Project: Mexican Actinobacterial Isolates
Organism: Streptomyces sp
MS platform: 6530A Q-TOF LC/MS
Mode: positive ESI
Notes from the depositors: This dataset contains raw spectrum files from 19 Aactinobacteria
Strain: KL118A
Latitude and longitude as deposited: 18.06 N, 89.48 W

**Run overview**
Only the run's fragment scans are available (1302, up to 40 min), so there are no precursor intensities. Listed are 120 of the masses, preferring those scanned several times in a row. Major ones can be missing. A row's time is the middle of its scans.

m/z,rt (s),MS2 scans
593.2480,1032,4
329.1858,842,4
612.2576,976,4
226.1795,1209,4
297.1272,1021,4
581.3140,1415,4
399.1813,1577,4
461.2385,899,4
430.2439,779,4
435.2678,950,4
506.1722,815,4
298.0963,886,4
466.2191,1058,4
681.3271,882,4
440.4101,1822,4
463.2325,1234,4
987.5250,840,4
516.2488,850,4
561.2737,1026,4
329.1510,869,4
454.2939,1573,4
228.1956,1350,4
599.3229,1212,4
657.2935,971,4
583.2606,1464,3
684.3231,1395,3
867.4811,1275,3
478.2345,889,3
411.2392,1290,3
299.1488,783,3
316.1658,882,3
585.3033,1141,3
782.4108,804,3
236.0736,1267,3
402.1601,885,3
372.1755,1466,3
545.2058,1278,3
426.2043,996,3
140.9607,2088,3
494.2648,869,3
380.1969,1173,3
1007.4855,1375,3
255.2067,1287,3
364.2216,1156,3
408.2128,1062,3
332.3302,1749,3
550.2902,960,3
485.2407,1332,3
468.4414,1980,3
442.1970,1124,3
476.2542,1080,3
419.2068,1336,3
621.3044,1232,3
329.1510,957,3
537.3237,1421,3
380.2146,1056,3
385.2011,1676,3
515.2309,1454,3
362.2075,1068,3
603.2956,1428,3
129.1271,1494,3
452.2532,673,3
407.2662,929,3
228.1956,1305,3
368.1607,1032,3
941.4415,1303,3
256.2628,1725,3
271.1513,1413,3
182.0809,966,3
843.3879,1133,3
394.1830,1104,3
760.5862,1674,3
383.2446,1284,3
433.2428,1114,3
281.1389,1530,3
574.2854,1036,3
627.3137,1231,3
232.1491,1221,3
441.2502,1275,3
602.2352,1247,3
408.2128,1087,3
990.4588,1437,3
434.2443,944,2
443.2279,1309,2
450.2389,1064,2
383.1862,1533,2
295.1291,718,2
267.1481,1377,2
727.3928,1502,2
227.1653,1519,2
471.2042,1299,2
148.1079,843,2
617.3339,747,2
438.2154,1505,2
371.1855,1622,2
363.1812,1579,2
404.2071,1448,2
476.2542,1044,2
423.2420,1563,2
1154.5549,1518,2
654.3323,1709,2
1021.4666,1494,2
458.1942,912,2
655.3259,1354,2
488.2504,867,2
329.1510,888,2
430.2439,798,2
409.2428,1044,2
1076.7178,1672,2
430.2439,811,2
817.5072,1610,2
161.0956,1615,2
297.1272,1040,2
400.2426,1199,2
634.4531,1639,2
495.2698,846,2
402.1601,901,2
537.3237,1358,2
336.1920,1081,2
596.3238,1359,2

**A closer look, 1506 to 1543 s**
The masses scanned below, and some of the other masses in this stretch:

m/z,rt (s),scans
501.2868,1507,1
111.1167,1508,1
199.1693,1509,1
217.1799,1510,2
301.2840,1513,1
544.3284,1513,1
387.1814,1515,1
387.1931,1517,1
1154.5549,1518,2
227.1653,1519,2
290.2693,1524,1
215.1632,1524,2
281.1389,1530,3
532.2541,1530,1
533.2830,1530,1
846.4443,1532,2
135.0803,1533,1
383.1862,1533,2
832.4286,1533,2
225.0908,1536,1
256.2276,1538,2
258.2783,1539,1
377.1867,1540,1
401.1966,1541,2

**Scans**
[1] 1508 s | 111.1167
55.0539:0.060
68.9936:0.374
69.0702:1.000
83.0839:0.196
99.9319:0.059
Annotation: Composition C8H15+; not identified further. Estimated probability 0.98.
Annotated peaks:
55.0539 C4H7+ loss of C4H8
69.0702 C5H9+ loss of C3H6
83.0839 C6H11+ loss of C2H4

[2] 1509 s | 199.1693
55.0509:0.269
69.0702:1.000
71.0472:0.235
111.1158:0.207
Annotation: Ion C12H23O2+, likely [M+H]+ of C12H22O2; structure open. Estimated probability 0.81.
Annotated peaks:
69.0702 C5H9+
71.0472 C4H7O+
111.1158 C8H15+ loss of C4H8O2

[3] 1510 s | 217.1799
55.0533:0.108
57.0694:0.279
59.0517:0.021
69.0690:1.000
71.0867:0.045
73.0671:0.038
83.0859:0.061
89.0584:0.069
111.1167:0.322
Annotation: Ion C12H25O3+, likely [M+H]+ of C12H24O3; structure open. Estimated probability 0.95.
Ranked candidates for C12H24O3 [M+H]+:
CC(C)C(=O)OCC(C)(C)C(O)C(C)C: 0.28
(1-hydroxy-2,2,4-trimethylpentan-3-yl) 2-methylpropanoate, CC(C)C(=O)OC(C(C)C)C(C)(C)CO: 0.07
3-hydroxy-2,4,4-trimethylpentyl 2-methylpropanoate, CC(C)C(=O)OCC(C)C(O)C(C)(C)C: 0.03
CC(C)C(=O)OC(C(C)CO)C(C)(C)C: 0.03
none of these: 0.59
Annotated peaks:
55.0533 C4H7+
57.0694 C4H9+
69.0690 C5H9+
71.0867 C5H11+
83.0859 C6H11+
111.1167 C8H15+

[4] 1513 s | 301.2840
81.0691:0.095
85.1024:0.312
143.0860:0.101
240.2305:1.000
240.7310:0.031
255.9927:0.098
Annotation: Tentatively lauramidopropyl dimethylamine oxide, CCCCCCCCCCCC(=O)NCCC[N+](C)(C)[O-] or a related isomer (C17H36N2O2, [M+H]+). Estimated probability 0.63.
Annotated peaks:
81.0691 C6H9+
85.1024 C6H13+
240.2305 C15H30NO+ loss of C2H7NO

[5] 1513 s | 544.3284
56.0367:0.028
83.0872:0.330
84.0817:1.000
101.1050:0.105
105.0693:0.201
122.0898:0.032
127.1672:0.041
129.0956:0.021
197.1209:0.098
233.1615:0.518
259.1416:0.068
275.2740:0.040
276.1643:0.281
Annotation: Small ions: 101.1050 C5H13N2+, 84.0817 C5H10N+.

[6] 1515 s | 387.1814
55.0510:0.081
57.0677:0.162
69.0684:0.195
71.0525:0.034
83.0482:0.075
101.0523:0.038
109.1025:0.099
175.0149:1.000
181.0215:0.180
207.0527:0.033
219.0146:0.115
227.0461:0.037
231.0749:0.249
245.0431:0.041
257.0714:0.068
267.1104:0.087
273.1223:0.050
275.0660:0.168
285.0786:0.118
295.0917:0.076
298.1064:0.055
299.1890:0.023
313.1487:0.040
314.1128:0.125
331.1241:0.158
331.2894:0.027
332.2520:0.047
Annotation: Small ions: 69.0684 C5H9+, 57.0677 C4H9+.

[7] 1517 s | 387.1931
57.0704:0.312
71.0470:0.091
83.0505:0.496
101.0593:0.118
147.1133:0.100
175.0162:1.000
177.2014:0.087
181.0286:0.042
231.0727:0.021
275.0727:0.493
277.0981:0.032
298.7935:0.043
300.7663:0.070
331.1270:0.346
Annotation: Best ion formula, uncertain: C21H27N2O5+. Estimated probability 0.75.
Annotated peaks:
57.0704 C4H9+
71.0470 C4H7O+
83.0505 C5H7O+
101.0593 C5H9O2+
147.1133 C6H15N2O2+
331.1270 C17H19N2O5+ loss of C4H8

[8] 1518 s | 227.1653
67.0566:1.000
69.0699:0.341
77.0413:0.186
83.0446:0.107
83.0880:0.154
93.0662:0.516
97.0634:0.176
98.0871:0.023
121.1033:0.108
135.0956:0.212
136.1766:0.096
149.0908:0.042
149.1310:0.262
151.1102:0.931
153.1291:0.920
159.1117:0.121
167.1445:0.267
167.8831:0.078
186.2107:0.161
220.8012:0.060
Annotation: Composition C13H23O3+; not identified further. Some main peaks are unassigned, so the spectrum may be mixed.

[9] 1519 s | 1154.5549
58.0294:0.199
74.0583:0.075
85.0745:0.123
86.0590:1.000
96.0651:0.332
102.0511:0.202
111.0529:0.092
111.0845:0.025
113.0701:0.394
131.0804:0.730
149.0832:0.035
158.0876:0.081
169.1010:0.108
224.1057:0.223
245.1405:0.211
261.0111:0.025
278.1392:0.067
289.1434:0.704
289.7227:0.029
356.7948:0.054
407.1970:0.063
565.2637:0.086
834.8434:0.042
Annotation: Small ions: 86.0590 C4H8NO+, 85.0745 C4H9N2+, 74.0583 C3H8NO+, 58.0294 C2H4NO+.

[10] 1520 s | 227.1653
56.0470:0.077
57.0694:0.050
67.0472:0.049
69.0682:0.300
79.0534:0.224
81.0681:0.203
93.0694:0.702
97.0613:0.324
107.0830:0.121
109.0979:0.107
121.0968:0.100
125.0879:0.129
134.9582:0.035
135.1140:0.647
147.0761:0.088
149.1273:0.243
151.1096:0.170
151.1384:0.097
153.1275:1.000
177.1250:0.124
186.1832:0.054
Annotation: Composition C13H23O3+; not identified further. Estimated probability 0.98. Class: Fatty Acyls.
Annotated peaks:
57.0694 C4H9+
69.0682 C5H9+
79.0534 C6H7+
81.0681 C6H9+
93.0694 C7H9+
107.0830 C8H11+
135.1140 C10H15+ loss of C3H8O3
151.1096 C10H15O+ loss of C3H8O2
153.1275 C10H17O+ loss of C3H6O2
177.1250 C12H17O+

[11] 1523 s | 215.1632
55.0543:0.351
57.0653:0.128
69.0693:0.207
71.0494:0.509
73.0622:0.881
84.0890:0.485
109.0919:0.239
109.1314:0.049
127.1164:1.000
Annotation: Composition C12H23O3+; not identified further. A better scan would help confirm this. Some main peaks are unassigned, so the spectrum may be mixed.

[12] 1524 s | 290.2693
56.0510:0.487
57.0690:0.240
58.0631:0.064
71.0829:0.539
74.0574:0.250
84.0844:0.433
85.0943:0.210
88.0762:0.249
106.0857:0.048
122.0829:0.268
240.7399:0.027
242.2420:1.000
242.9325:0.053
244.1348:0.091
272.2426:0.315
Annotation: Composition C16H36NO3+; not identified further. A better scan would help confirm this. Some main peaks are unassigned, so the spectrum may be mixed.

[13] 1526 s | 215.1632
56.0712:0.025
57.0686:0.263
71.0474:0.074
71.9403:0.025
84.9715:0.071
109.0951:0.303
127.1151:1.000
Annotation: Composition C12H23O3+; not identified further. A better scan would help confirm this. Some main peaks are unassigned, so the spectrum may be mixed.

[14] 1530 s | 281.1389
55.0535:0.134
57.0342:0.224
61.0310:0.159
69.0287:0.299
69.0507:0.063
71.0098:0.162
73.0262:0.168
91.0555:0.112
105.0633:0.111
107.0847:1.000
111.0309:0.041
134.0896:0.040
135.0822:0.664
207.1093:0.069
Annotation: Best ion formula, uncertain: C15H21O5+. A better scan would help confirm this. Estimated probability 0.76.
Annotated peaks:
55.0535 C4H7+
57.0342 C3H5O+
73.0262 C3H5O2+
91.0555 C7H7+
107.0847 C8H11+

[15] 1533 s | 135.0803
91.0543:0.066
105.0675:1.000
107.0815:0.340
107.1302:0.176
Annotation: Composition C9H11O+; not identified further. Estimated probability 1.00.
Annotated peaks:
91.0543 C7H7+ loss of C2H4O
105.0675 C8H9+ loss of CH2O

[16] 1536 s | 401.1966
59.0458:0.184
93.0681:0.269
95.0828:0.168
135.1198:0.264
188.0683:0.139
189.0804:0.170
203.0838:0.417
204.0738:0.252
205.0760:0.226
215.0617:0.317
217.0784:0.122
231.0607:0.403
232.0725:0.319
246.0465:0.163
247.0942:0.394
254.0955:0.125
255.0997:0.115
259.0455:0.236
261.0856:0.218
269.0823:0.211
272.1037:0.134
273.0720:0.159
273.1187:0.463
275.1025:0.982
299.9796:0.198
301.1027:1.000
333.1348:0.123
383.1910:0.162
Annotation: Best ion formula, uncertain: C23H29O6+. A better scan would help confirm this. Some main peaks are unassigned, so the spectrum may be mixed.

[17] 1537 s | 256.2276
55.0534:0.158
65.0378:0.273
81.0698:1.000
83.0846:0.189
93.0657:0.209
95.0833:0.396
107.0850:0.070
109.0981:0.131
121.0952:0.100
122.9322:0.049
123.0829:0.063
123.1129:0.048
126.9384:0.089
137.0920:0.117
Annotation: Composition C15H30NO2+; not identified further. Estimated probability 0.96.
Annotated peaks:
55.0534 C4H7+
65.0378 C5H5+
81.0698 C6H9+
83.0846 C6H11+
95.0833 C7H11+
107.0850 C8H11+

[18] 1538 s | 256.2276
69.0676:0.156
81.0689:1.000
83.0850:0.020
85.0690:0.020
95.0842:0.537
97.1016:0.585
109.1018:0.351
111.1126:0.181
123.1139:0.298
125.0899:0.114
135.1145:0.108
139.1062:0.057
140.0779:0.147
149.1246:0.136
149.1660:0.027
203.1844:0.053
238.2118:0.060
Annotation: Ion C15H30NO2+, likely [M+NH4]+ of C15H26O2; structure open. Estimated probability 0.81.
Annotated peaks:
69.0676 C5H9+
81.0689 C6H9+
95.0842 C7H11+
97.1016 C7H13+
109.1018 C8H13+
135.1145 C10H15+

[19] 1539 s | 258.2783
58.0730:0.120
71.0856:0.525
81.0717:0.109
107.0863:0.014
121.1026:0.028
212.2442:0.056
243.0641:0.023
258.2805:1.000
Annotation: Best ion formula, uncertain: C16H36NO+. Estimated probability 0.52.
Annotated peaks:
71.0856 C5H11+

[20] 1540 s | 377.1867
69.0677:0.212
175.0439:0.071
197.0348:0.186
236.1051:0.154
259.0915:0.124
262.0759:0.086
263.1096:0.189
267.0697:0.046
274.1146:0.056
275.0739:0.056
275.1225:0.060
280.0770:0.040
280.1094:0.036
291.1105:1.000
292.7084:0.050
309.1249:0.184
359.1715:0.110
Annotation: Best ion formula, uncertain: C23H25N2O3+. Estimated probability 0.53.
Ranked candidates for C23H24N2O3 [M+H]+:
Endophenazine F, CC(C)=CCc1cc(=O)cc2n(CC=C(C)C)c3cccc(C(=O)O)c3nc1-2: 0.46
none of these: 0.54
Annotated peaks:
69.0677 C5H9+
236.1051 C16H14NO+
291.1105 C18H15N2O2+ loss of C5H10O
359.1715 C23H23N2O2+ loss of H2O

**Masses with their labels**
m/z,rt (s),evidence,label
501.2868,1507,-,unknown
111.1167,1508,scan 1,C8H15+
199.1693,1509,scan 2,probably C12H22O2 [M+H]+
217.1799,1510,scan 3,probably C12H24O3 [M+H]+
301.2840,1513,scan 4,"tentatively lauramidopropyl dimethylamine oxide or an isomer, C17H36N2O2 [M+H]+, usually a lab contaminant"
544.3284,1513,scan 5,unknown
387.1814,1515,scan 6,unknown
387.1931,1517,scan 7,tentatively C21H27N2O5+
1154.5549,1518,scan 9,unknown
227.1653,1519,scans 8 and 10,probably C13H23O3+ (the spectrum may be mixed)
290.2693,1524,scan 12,probably C16H36NO3+ (the spectrum may be mixed)
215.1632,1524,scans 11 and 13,probably C12H23O3+ (the spectrum may be mixed)
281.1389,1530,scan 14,tentatively C15H21O5+
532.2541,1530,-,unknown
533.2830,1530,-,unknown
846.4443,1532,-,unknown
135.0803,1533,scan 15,C9H11O+
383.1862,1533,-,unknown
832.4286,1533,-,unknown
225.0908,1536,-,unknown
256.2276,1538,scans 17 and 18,probably C15H26O2 [M+NH4]+
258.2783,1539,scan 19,tentatively C16H36NO+
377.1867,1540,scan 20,tentatively C23H25N2O3+
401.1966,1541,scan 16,tentatively C23H29O6+ (the spectrum may be mixed)